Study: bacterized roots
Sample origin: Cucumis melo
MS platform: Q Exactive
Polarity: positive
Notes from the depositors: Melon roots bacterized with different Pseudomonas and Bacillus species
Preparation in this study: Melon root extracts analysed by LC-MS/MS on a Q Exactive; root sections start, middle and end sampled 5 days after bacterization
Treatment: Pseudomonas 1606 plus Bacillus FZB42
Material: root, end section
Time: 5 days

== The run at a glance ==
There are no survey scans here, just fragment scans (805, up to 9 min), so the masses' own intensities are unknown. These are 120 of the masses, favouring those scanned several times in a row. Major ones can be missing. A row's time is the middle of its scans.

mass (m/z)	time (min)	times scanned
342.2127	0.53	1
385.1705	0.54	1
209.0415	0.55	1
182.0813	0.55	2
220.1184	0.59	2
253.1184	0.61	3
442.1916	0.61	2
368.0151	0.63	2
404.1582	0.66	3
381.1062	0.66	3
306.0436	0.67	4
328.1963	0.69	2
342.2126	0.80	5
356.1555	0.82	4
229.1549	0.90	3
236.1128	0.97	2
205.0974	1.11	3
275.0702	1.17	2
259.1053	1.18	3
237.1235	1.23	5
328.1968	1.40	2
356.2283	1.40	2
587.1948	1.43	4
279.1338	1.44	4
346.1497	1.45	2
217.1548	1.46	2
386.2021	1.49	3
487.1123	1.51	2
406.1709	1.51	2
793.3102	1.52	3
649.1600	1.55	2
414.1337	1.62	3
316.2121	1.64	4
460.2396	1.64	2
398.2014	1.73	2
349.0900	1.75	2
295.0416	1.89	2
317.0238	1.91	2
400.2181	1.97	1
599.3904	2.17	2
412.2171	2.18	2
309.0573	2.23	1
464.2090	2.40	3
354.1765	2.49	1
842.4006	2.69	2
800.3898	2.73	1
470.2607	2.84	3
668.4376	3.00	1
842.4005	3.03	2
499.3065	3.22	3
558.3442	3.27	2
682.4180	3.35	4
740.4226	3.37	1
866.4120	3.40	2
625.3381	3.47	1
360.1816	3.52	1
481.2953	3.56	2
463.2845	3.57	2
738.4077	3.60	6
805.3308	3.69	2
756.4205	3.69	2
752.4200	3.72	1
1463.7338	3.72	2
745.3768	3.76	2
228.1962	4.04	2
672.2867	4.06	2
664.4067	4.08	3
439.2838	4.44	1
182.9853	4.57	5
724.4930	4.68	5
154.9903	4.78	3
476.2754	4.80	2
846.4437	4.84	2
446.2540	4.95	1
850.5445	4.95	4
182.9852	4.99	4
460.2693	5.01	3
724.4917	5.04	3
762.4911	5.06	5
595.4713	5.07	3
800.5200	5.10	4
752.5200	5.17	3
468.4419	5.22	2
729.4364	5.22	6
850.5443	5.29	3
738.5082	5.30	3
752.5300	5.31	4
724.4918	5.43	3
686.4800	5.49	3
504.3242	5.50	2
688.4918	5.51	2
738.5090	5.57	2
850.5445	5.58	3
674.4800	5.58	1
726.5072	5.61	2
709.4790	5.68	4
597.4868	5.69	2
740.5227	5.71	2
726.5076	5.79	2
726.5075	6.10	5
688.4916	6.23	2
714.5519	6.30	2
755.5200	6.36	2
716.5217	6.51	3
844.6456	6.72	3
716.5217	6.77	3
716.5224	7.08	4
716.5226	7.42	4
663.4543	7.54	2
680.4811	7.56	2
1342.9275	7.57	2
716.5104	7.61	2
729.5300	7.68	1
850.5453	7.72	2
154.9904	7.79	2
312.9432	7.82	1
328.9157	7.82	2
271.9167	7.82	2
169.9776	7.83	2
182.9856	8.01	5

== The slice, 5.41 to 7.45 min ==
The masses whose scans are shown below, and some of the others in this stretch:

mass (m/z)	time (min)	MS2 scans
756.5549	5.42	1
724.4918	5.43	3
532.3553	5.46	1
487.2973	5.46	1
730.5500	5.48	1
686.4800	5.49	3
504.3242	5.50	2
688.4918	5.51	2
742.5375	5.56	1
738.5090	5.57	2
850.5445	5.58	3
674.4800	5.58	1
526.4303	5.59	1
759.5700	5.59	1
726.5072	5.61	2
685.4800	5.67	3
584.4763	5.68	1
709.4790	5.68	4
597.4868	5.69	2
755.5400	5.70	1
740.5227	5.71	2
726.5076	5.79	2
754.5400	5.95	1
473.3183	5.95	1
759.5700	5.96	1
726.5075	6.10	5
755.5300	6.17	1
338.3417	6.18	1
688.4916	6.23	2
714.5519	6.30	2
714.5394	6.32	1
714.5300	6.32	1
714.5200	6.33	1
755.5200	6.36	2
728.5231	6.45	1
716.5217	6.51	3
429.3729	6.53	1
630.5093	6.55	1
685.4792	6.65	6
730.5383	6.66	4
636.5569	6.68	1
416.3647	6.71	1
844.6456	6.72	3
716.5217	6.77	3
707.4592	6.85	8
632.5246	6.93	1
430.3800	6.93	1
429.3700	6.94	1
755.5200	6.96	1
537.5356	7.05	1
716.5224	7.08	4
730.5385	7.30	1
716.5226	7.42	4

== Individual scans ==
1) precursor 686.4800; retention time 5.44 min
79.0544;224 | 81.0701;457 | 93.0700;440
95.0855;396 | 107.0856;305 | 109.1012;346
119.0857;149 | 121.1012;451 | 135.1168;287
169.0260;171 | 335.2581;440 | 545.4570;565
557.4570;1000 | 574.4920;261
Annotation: Low-mass fragments fit 135.1168 C10H15+, 121.1012 C9H13+, 119.0857 C9H11+, 109.1012 C8H13+, 107.0856 C8H11+, 95.0855 C7H11+, 93.0700 C7H9+, 81.0701 C6H9+, 79.0544 C6H7+. Tentative formulas, best first: C44H64NO5+, score 0.08. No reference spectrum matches.

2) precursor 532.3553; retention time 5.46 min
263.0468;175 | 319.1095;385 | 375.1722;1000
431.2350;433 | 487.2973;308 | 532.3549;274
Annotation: Losses from the precursor: C2H7N to 487.2973. Tentative formulas, best first: C31H51NO4P+, score 0.47. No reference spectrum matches.

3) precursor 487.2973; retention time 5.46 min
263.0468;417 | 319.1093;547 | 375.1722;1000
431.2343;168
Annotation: Tentatively CC(C)(C)c1cc2c(c(C(C)(C)C)c1)OP(=O)(O)Oc1c(cc(C(C)(C)C)cc1C(C)(C)C)C2 (C29H43O4P, [M+H]+). (p = 0.54). Likely class: Organic phosphoric acids and derivatives.
Fragment ions: 263.0468 C13H12O4P+ | 319.1093 C17H20O4P+ | 375.1722 C21H28O4P+ | 431.2343 C25H36O4P+ loss of C4H8
Possible structures for C29H43O4P [M+H]+ (probability): CC(C)(C)c1cc2c(c(C(C)(C)C)c1)OP(=O)(O)Oc1c(cc(C(C)(C)C)cc1C(C)(C)C)C2 54% | CC(C)(C)c1ccc2c(C(C)(C)C)c1Cc1c(C(C)(C)C)ccc(c1C(C)(C)C)OP(=O)(O)O2 4% | COP1(=O)Oc2c(cc(C(C)(C)C)cc2C(C)(C)C)-c2cc(C(C)(C)C)cc(C(C)(C)C)c2O1 4% | CC(C)(C)c1cc2c(c(C(C)(C)C)c1)Cc1c(cc(C(C)(C)C)cc1C(C)(C)C)OP(=O)(O)O2 4% | not listed 34%

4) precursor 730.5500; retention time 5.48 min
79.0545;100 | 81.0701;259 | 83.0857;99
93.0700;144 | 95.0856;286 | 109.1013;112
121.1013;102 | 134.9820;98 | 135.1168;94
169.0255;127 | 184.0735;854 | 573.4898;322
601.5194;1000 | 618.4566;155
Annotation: Low-mass fragments fit 135.1168 C10H15+, 121.1013 C9H13+, 109.1013 C8H13+, 95.0856 C7H11+, 93.0700 C7H9+, 83.0857 C6H11+, 81.0701 C6H9+, 79.0545 C6H7+. Formula: undetermined. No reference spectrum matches.

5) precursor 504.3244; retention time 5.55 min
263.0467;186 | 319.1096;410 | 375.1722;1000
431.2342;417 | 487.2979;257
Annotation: Appears at about the same time as scan 3, and the two masses fit one molecule, C29H43O4P, as [M+H]+ there and [M+NH4]+ here. Tentatively CC(C)(C)c1cc2c(c(C(C)(C)C)c1)OP(=O)(O)Oc1c(cc(C(C)(C)C)cc1C(C)(C)C)C2 (C29H43O4P, [M+NH4]+). (p = 0.63).
Fragment ions: 263.0467 C13H12O4P+ | 319.1096 C17H20O4P+ | 375.1722 C21H28O4P+ | 431.2342 C25H36O4P+ loss of C4H11N | 487.2979 C29H44O4P+ loss of NH3
Possible structures for C29H43O4P [M+NH4]+ (probability): CC(C)(C)c1cc2c(c(C(C)(C)C)c1)OP(=O)(O)Oc1c(cc(C(C)(C)C)cc1C(C)(C)C)C2 63% | not listed 37%

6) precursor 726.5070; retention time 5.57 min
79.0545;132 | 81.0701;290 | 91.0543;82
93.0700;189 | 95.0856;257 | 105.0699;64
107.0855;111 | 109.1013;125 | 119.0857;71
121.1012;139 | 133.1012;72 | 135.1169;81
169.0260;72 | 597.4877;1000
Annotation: [M+NH4]+ of C40H69O8P; a weak lead is CCC=CCC=CCC=CCCCCCCCC(=O)OC(COC(=O)CCCCCCCC=CCC=CCCCCC)COP(=O)(O)OC or something close to it. (p = 0.66). Likely class: Glycerophospholipids.
Fragment ions: 79.0545 C6H7+ | 81.0701 C6H9+ | 91.0543 C7H7+ | 93.0700 C7H9+ | 95.0856 C7H11+ | 105.0699 C8H9+ | 107.0855 C8H11+ | 109.1013 C8H13+ | 119.0857 C9H11+ | 121.1012 C9H13+ | 133.1012 C10H13+ | 135.1169 C10H15+ | 169.0260 C4H10O5P+ | 597.4877 C39H65O4+

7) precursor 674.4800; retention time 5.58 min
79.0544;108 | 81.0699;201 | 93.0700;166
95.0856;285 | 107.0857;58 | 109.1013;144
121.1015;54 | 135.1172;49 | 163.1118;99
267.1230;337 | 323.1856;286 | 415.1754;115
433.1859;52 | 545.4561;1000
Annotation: Low-mass fragments fit 163.1118 C11H15O+, 121.1015 C9H13+, 109.1013 C8H13+, 107.0857 C8H11+, 95.0856 C7H11+, 93.0700 C7H9+, 81.0699 C6H9+, 79.0544 C6H7+. Tentative formulas, best first: C43H64NO5+, score 0.12. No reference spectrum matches.

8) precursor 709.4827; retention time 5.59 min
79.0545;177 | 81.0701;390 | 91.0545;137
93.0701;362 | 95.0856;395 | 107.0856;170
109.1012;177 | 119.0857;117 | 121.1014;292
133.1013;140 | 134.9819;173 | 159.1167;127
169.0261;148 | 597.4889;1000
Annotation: Comes out with scan 6, and together they fit one molecule, C40H69O8P, as [M+NH4]+ there and [M+H]+ here. [M+H]+ of C40H69O8P; a weak lead is CCC=CCC=CCC=CCCCCCCCC(=O)OC(COC(=O)CCCCCCCC=CCC=CCCCCC)COP(=O)(O)OC or something close to it. (p = 0.56). Likely class: Glycerophospholipids.
Fragment ions: 79.0545 C6H7+ | 81.0701 C6H9+ | 91.0545 C7H7+ | 93.0701 C7H9+ | 95.0856 C7H11+ | 107.0856 C8H11+ | 109.1012 C8H13+ | 119.0857 C9H11+ | 121.1014 C9H13+ | 133.1013 C10H13+ | 159.1167 C12H15+ | 169.0261 C4H10O5P+ | 597.4889 C39H65O4+

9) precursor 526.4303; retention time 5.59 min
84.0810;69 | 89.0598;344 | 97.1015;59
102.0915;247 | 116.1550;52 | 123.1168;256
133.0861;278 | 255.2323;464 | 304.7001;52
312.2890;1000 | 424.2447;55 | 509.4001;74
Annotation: Tentative composition C27H60NO8+. This scan alone may not settle the call. (p = 0.85).
Fragment ions: 97.1015 C7H13+ | 123.1168 C9H15+ | 255.2323 C16H31O2+

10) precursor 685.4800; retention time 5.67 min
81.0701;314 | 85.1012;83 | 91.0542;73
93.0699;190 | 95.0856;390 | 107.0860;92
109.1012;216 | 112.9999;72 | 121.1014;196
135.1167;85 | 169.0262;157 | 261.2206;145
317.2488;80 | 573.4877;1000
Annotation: [M+H]+ of C38H69O8P; a weak lead is CCC=CCC=CCC=CCCCCCCCC(=O)OC(COC(=O)CCCCCCCCCCCCCCC)COP(=O)(O)OC or something close to it. (p = 0.56). Likely class: Glycerophospholipids.
Fragment ions: 81.0701 C6H9+ | 85.1012 C6H13+ | 91.0542 C7H7+ | 93.0699 C7H9+ | 95.0856 C7H11+ | 107.0860 C8H11+ | 109.1012 C8H13+ | 112.9999 CH6O4P+ | 121.1014 C9H13+ | 135.1167 C10H15+ | 169.0262 C4H10O5P+ | 261.2206 C18H29O+ | 573.4877 C37H65O4+

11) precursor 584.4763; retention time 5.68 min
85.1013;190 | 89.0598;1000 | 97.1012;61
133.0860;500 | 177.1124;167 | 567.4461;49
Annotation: Low-mass fragments fit 133.0860 C6H13O3+, 97.1012 C7H13+, 89.0598 C4H9O2+, 85.1013 C6H13+. Formula: undetermined. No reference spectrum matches.

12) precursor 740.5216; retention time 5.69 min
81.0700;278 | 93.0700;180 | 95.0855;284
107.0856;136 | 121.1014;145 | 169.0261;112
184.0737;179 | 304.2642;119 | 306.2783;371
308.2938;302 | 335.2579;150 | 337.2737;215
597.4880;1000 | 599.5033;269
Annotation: Tentative composition C41H75NO8P+. (p = 0.76). Likely class: Glycerophospholipids.
Fragment ions: 81.0700 C6H9+ | 93.0700 C7H9+ | 95.0855 C7H11+ | 107.0856 C8H11+ | 121.1014 C9H13+ | 169.0261 C4H10O5P+ | 184.0737 C5H15NO4P+ | 304.2642 C20H34NO+ | 306.2783 C20H36NO+ | 308.2938 C20H38NO+ | 335.2579 C21H35O3+ | 337.2737 C21H37O3+ | 597.4880 C39H65O4+ | 599.5033 C39H67O4+

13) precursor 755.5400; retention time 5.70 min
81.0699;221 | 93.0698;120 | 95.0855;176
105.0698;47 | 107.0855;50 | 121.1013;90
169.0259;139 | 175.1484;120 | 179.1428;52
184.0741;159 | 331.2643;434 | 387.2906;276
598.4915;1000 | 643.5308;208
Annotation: Tentative composition C42H77NO8P+. What was isolated is the M+1 isotope of that ion. (p = 0.62)

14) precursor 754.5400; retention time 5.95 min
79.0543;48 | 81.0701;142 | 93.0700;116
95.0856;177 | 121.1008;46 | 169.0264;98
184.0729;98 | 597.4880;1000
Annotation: Likely the lipid PA 39:5 (C42H73O8P, [M+NH4]+). (p = 0.81).
Fragment ions: 79.0543 C6H7+ | 81.0701 C6H9+ | 93.0700 C7H9+ | 95.0856 C7H11+ | 121.1008 C9H13+ | 169.0264 C4H10O5P+ | 184.0729 C5H15NO4P+ | 597.4880 C39H65O4+

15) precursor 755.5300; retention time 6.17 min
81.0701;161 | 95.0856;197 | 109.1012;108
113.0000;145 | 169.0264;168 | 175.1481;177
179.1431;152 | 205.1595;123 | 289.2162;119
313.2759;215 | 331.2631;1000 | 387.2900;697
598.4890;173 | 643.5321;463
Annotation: Low-mass fragments fit 109.1012 C8H13+, 95.0856 C7H11+, 81.0701 C6H9+. Formula: undetermined. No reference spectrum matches.

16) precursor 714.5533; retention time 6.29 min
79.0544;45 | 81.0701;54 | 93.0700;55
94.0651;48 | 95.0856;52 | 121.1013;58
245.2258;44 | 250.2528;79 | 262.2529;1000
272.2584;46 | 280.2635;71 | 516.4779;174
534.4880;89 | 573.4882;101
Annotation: A weak lead: HexCer 34:2;O3, C40H75NO9, [M+H]+. (p = 0.63).
Fragment ions: 79.0544 C6H7+ | 81.0701 C6H9+ | 93.0700 C7H9+ | 94.0651 C6H8N+ | 95.0856 C7H11+ | 121.1013 C9H13+ | 245.2258 C18H29+ | 250.2528 C17H32N+ | 262.2529 C18H32N+ | 272.2584 C16H34NO2+ | 280.2635 C18H34NO+ | 516.4779 C34H62NO2+ | 534.4880 C34H64NO3+ | 573.4882 C37H65O4+

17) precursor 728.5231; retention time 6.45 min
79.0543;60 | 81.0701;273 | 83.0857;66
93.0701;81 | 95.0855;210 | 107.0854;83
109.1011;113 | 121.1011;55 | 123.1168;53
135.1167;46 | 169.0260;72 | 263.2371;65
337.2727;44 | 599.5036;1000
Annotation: Tentative composition C40H75NO8P+. (p = 0.85). Likely class: Glycerophospholipids.
Fragment ions: 79.0543 C6H7+ | 81.0701 C6H9+ | 83.0857 C6H11+ | 93.0701 C7H9+ | 95.0855 C7H11+ | 107.0854 C8H11+ | 109.1011 C8H13+ | 121.1011 C9H13+ | 123.1168 C9H15+ | 135.1167 C10H15+ | 169.0260 C4H10O5P+ | 263.2371 C18H31O+ | 337.2727 C21H37O3+ | 599.5036 C39H67O4+

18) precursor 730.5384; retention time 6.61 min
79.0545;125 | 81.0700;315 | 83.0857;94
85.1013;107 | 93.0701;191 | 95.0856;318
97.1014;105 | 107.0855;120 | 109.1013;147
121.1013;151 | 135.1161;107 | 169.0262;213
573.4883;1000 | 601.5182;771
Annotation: Tentative composition C40H77NO8P+. (p = 0.55).
Fragment ions: 79.0545 C6H7+ | 81.0700 C6H9+ | 83.0857 C6H11+ | 85.1013 C6H13+ | 93.0701 C7H9+ | 95.0856 C7H11+ | 97.1014 C7H13+ | 107.0855 C8H11+ | 109.1013 C8H13+ | 121.1013 C9H13+ | 135.1161 C10H15+ | 169.0262 C4H10O5P+ | 573.4883 C37H65O4+ | 601.5182 C39H69O4+

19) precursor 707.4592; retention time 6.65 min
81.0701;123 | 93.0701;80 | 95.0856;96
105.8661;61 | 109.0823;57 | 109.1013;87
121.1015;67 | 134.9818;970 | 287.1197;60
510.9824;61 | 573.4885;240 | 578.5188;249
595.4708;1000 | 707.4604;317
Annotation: Ion C38H69NaO8P+, likely [M+Na]+ of C38H69O8P; structure open. (p = 0.93). Likely class: Glycerophospholipids.
Fragment ions: 81.0701 C6H9+ | 93.0701 C7H9+ | 95.0856 C7H11+ | 109.1013 C8H13+ | 121.1015 C9H13+ | 134.9818 CH5NaO4P+ | 573.4885 C37H65O4+ | 707.4604 C38H69NaO8P+ (precursor)

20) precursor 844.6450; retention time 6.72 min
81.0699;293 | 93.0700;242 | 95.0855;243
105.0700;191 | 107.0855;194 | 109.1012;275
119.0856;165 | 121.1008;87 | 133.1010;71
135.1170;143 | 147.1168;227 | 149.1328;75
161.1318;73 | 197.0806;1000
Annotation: Low-mass fragments fit 149.1328 C11H17+, 147.1168 C11H15+, 135.1170 C10H15+, 133.1010 C10H13+, 121.1008 C9H13+, 119.0856 C9H11+, 109.1012 C8H13+, 107.0855 C8H11+, 105.0700 C8H9+, 95.0855 C7H11+, 93.0700 C7H9+, 81.0699 C6H9+. Formula: undetermined. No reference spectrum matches.

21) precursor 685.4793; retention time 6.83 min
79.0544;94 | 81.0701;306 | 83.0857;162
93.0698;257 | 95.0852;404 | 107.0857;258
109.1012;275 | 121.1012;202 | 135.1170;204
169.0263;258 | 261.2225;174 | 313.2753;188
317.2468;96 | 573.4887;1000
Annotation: [M+H]+ of C38H69O8P; a weak lead is CCC=CCC=CCC=CCCCCCCCC(=O)OC(COC(=O)CCCCCCCCCCCCCCC)COP(=O)(O)OC or something close to it. (p = 0.56). Likely class: Glycerophospholipids.
Fragment ions: 79.0544 C6H7+ | 81.0701 C6H9+ | 83.0857 C6H11+ | 93.0698 C7H9+ | 95.0852 C7H11+ | 107.0857 C8H11+ | 109.1012 C8H13+ | 121.1012 C9H13+ | 135.1170 C10H15+ | 169.0263 C4H10O5P+ | 317.2468 C21H33O2+ | 573.4887 C37H65O4+

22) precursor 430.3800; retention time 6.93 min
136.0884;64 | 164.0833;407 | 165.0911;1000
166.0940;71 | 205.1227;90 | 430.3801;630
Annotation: Low-mass fragments fit 165.0911 C10H13O2+. Formula: undetermined. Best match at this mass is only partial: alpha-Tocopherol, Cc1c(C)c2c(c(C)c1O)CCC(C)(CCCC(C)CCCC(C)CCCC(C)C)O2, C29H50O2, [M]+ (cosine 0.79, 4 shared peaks).

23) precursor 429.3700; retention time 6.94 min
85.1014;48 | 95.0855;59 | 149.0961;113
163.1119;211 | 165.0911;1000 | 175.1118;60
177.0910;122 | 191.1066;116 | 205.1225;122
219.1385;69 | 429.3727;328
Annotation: Low-mass fragments fit 165.0911 C10H13O2+, 163.1119 C11H15O+, 149.0961 C10H13O+, 95.0855 C7H11+. Formula: undetermined. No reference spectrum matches.

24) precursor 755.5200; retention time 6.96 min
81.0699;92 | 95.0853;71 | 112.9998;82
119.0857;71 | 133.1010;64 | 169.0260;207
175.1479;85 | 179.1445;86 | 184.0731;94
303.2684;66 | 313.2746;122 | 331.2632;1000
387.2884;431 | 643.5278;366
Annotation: Tentative composition C40H77NaO9P+. Another ion of the same compound would help confirm this. (p = 0.50).
Fragment ions: 81.0699 C6H9+ | 95.0853 C7H11+ | 119.0857 C9H11+ | 133.1010 C10H13+ | 175.1479 C13H19+ | 303.2684 C21H35O+ | 313.2746 C19H37O3+ | 331.2632 C22H35O2+ | 387.2884 C25H39O3+ | 643.5278 C39H72NaO5+

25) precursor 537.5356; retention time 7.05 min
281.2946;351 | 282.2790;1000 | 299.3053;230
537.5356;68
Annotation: Likely N-[2-(hexadecanoylamino)ethyl]hexadecanamide, CCCCCCCCCCCCCCCC(=O)NCCNC(=O)CCCCCCCCCCCCCCC or a close isomer (C34H68N2O2, [M+H]+). (p = 0.73). Likely class: Fatty Acyls.
Fragment ions: 281.2946 C18H37N2+ | 282.2790 C18H36NO+ | 299.3053 C18H39N2O+ | 537.5356 C34H69N2O2+ (precursor)

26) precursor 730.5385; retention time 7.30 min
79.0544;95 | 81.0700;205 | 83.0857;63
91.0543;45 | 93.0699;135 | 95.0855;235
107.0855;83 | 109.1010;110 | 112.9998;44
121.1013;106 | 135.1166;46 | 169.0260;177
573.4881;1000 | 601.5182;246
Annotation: Ion C40H77NO8P+, likely [M+NH4]+ of C40H73O8P; structure open. (p = 0.95). Likely class: Glycerophospholipids.
Fragment ions: 79.0544 C6H7+ | 81.0700 C6H9+ | 83.0857 C6H11+ | 91.0543 C7H7+ | 93.0699 C7H9+ | 95.0855 C7H11+ | 107.0855 C8H11+ | 109.1010 C8H13+ | 112.9998 CH6O4P+ | 121.1013 C9H13+ | 135.1166 C10H15+ | 169.0260 C4H10O5P+ | 573.4881 C37H65O4+ | 601.5182 C39H69O4+
Possible structures for C40H73O8P [M+NH4]+ (probability): CCC=CCC=CCC=CCCCCCCCCCC(=O)OC(COC(=O)CCCCCCCCCCCCCCC)COP(=O)(O)OC 10% | CCC=CCC=CCC=CCCCCCCCC(=O)OC(COC(=O)CCCCCCCCCCCCCCC)COP(=O)(O)OCCC (in silico) 5% | CCC=CCC=CCC=CCCCCCCCC(=O)OC(COC(=O)CCCCCCCCCCCCCCCCC)COP(=O)(O)OC 4% | not listed 81%

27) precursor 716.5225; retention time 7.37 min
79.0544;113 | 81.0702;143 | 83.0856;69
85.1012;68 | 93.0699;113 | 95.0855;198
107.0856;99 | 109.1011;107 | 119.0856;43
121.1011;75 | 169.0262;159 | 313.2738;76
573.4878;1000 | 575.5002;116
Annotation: Ion C39H75NO8P+, likely [M+NH4]+ of C39H71O8P; structure open. (p = 0.98). Likely class: Glycerophospholipids.
Fragment ions: 79.0544 C6H7+ | 81.0702 C6H9+ | 83.0856 C6H11+ | 85.1012 C6H13+ | 93.0699 C7H9+ | 95.0855 C7H11+ | 107.0856 C8H11+ | 109.1011 C8H13+ | 119.0856 C9H11+ | 121.1011 C9H13+ | 169.0262 C4H10O5P+ | 313.2738 C19H37O3+ | 573.4878 C37H65O4+

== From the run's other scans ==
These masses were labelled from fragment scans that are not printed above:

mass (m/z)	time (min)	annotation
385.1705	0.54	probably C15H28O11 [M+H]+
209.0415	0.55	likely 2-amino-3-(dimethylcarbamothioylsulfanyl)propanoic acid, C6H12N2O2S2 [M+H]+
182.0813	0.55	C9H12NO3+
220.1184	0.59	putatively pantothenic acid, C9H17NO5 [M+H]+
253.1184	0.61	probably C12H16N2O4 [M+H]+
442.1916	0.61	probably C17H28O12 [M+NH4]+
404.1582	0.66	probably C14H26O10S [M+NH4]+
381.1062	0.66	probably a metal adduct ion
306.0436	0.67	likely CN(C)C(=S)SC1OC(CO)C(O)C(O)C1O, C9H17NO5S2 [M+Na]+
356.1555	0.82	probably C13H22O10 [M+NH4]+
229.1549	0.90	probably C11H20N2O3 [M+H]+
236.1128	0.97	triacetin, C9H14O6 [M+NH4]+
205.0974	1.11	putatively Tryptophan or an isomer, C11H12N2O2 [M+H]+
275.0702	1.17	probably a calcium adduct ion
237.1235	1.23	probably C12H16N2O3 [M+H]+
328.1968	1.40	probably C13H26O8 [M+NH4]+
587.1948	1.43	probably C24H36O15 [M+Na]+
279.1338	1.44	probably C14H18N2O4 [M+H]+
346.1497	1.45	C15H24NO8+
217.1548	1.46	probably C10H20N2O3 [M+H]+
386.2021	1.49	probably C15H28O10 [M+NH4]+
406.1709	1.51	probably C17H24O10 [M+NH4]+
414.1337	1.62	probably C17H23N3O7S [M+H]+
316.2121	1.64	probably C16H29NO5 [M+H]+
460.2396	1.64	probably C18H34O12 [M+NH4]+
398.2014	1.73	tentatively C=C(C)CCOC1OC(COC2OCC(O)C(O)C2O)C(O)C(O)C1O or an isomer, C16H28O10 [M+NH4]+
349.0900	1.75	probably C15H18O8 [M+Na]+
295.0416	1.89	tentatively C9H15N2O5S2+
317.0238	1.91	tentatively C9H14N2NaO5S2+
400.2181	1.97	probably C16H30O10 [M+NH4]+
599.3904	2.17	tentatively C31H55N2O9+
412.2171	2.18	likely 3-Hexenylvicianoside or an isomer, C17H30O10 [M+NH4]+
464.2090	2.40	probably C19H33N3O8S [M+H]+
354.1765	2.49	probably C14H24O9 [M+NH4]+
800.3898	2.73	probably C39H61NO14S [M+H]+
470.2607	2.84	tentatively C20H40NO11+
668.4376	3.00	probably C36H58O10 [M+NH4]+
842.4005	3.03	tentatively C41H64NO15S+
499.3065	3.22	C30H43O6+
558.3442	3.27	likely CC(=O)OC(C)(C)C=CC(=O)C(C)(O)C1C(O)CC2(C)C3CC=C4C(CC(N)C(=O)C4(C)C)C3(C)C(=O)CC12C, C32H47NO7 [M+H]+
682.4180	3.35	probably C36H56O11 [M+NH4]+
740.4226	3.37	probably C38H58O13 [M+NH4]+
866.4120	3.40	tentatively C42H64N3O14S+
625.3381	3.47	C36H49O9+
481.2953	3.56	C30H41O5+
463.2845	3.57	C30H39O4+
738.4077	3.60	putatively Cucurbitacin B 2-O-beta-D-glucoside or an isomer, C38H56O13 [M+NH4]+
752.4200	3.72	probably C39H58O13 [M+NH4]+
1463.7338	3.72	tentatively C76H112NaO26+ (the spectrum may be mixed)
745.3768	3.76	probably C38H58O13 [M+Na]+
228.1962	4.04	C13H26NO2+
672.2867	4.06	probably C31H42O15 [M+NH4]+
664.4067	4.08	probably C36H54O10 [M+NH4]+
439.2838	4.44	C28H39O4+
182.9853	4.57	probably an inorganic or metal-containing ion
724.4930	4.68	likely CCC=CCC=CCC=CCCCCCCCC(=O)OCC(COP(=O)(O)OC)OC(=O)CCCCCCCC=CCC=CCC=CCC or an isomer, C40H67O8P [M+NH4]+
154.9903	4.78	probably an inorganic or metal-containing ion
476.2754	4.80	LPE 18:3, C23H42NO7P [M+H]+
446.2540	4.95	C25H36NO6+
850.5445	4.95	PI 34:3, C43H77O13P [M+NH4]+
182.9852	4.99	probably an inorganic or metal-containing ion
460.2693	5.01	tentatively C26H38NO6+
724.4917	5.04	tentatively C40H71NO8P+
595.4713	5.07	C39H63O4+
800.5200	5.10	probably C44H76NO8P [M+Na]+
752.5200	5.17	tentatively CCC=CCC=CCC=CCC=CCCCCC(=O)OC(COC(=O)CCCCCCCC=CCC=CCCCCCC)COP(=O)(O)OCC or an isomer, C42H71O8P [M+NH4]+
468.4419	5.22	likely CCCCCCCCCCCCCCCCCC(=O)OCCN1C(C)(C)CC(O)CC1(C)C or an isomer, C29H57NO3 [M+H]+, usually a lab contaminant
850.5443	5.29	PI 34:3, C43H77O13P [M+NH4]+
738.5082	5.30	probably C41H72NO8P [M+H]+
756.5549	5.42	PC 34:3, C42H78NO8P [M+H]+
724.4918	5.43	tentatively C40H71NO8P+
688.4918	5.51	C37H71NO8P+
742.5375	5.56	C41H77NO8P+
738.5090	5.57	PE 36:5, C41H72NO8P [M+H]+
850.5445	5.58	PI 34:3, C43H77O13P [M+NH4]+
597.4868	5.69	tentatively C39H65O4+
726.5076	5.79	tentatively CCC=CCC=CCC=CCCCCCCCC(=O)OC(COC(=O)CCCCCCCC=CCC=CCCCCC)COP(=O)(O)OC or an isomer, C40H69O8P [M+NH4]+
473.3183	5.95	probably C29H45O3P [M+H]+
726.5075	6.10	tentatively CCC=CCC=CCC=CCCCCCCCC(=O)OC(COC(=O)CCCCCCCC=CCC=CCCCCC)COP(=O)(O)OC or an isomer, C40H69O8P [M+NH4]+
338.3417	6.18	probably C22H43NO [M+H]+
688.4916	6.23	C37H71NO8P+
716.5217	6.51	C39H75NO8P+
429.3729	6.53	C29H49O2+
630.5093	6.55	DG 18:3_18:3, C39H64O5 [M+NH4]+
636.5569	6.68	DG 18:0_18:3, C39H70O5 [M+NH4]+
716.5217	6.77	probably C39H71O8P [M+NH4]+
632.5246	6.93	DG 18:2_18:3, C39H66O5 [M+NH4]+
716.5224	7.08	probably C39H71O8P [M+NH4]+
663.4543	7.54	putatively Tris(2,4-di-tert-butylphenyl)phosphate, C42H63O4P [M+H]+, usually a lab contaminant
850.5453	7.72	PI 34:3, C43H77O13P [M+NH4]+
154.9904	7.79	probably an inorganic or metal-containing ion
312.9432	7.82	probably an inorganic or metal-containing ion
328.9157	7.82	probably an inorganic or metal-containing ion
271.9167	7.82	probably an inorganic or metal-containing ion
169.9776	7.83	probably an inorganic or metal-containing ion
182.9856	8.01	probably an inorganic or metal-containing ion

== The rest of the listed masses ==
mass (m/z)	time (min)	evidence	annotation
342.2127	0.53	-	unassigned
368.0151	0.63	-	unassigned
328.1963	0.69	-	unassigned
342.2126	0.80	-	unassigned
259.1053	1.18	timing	probably [M+Na]+ of the molecule that gives 237.1235 (C12H16N2O3)
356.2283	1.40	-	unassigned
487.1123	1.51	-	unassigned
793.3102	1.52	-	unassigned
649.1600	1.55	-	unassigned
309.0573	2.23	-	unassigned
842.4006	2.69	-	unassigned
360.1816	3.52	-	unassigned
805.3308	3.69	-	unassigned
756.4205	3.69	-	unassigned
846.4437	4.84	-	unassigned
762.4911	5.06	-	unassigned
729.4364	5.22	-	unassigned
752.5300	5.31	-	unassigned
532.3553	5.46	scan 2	unassigned
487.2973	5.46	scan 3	tentatively CC(C)(C)c1cc2c(c(C(C)(C)C)c1)OP(=O)(O)Oc1c(cc(C(C)(C)C)cc1C(C)(C)C)C2, C29H43O4P [M+H]+, usually a lab contaminant
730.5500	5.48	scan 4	unassigned
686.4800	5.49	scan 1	unassigned
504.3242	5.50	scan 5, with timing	probably [M+NH4]+ of the molecule that gives 487.2973 (C29H43O4P), usually a lab contaminant
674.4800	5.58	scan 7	unassigned
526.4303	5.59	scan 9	tentatively C27H60NO8+
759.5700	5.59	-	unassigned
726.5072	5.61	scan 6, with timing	probably [M+NH4]+ of the molecule that gives 709.4790 (C40H69O8P)
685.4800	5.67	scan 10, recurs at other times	tentatively CCC=CCC=CCC=CCCCCCCCC(=O)OC(COC(=O)CCCCCCCCCCCCCCC)COP(=O)(O)OC or an isomer, C38H69O8P [M+H]+ (perhaps background, or a peak's tail)
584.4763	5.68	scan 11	unassigned
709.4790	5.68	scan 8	tentatively CCC=CCC=CCC=CCCCCCCCC(=O)OC(COC(=O)CCCCCCCC=CCC=CCCCCC)COP(=O)(O)OC or an isomer, C40H69O8P [M+H]+
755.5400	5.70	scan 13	perhaps an isotope peak of C42H77NO8P+
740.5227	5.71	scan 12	tentatively C41H75NO8P+
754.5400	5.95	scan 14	likely PA 39:5, C42H73O8P [M+NH4]+
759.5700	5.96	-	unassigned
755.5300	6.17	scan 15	unassigned
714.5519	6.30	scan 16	tentatively HexCer 34:2;O3, C40H75NO9 [M+H]+
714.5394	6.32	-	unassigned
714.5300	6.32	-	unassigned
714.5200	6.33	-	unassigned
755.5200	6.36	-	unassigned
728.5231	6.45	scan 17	tentatively C40H75NO8P+
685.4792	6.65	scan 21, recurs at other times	tentatively CCC=CCC=CCC=CCCCCCCCC(=O)OC(COC(=O)CCCCCCCCCCCCCCC)COP(=O)(O)OC or an isomer, C38H69O8P [M+H]+ (perhaps background, or a peak's tail)
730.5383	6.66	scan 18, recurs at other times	tentatively C40H77NO8P+ (perhaps background, or a peak's tail)
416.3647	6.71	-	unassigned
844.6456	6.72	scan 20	unassigned
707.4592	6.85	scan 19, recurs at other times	probably C38H69O8P [M+Na]+ (perhaps background, or a peak's tail)
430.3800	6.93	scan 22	unassigned
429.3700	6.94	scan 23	unassigned
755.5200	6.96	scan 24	tentatively C40H77NaO9P+
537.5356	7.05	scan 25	likely N-[2-(hexadecanoylamino)ethyl]hexadecanamide or an isomer, C34H68N2O2 [M+H]+, usually a lab contaminant
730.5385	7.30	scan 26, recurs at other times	probably C40H73O8P [M+NH4]+ (perhaps background, or a peak's tail)
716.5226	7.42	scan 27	probably C39H71O8P [M+NH4]+
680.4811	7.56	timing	probably [M+NH4]+ of the molecule that gives 663.4543 (putatively Tris(2,4-di-tert-butylphenyl)phosphate), usually a lab contaminant
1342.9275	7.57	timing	probably [2M+NH4]+ of the molecule that gives 663.4543 (putatively Tris(2,4-di-tert-butylphenyl)phosphate), usually a lab contaminant
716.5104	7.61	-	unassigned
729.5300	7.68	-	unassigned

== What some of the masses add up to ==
- At 1.23 min, 2 masses probably come from one molecule, C12H16N2O3: 237.1235 [M+H]+ and 259.1053 [M+Na]+.
- At 5.46 min, 2 masses probably come from one molecule, tentatively CC(C)(C)c1cc2c(c(C(C)(C)C)c1)OP(=O)(O)Oc1c(cc(C(C)(C)C)cc1C(C)(C)C)C2 (C29H43O4P), usually a lab contaminant: 487.2973 [M+H]+ and 504.3242 [M+NH4]+.
- At 5.68 min, 2 masses probably come from one molecule, tentatively CCC=CCC=CCC=CCCCCCCCC(=O)OC(COC(=O)CCCCCCCC=CCC=CCCCCC)COP(=O)(O)OC or an isomer (C40H69O8P): 709.4790 [M+H]+ and 726.5072 [M+NH4]+.
- At 7.54 min, 3 masses probably come from one molecule, putatively Tris(2,4-di-tert-butylphenyl)phosphate (C42H63O4P), usually a lab contaminant: 663.4543 [M+H]+, 680.4811 [M+NH4]+ and 1342.9275 [2M+NH4]+.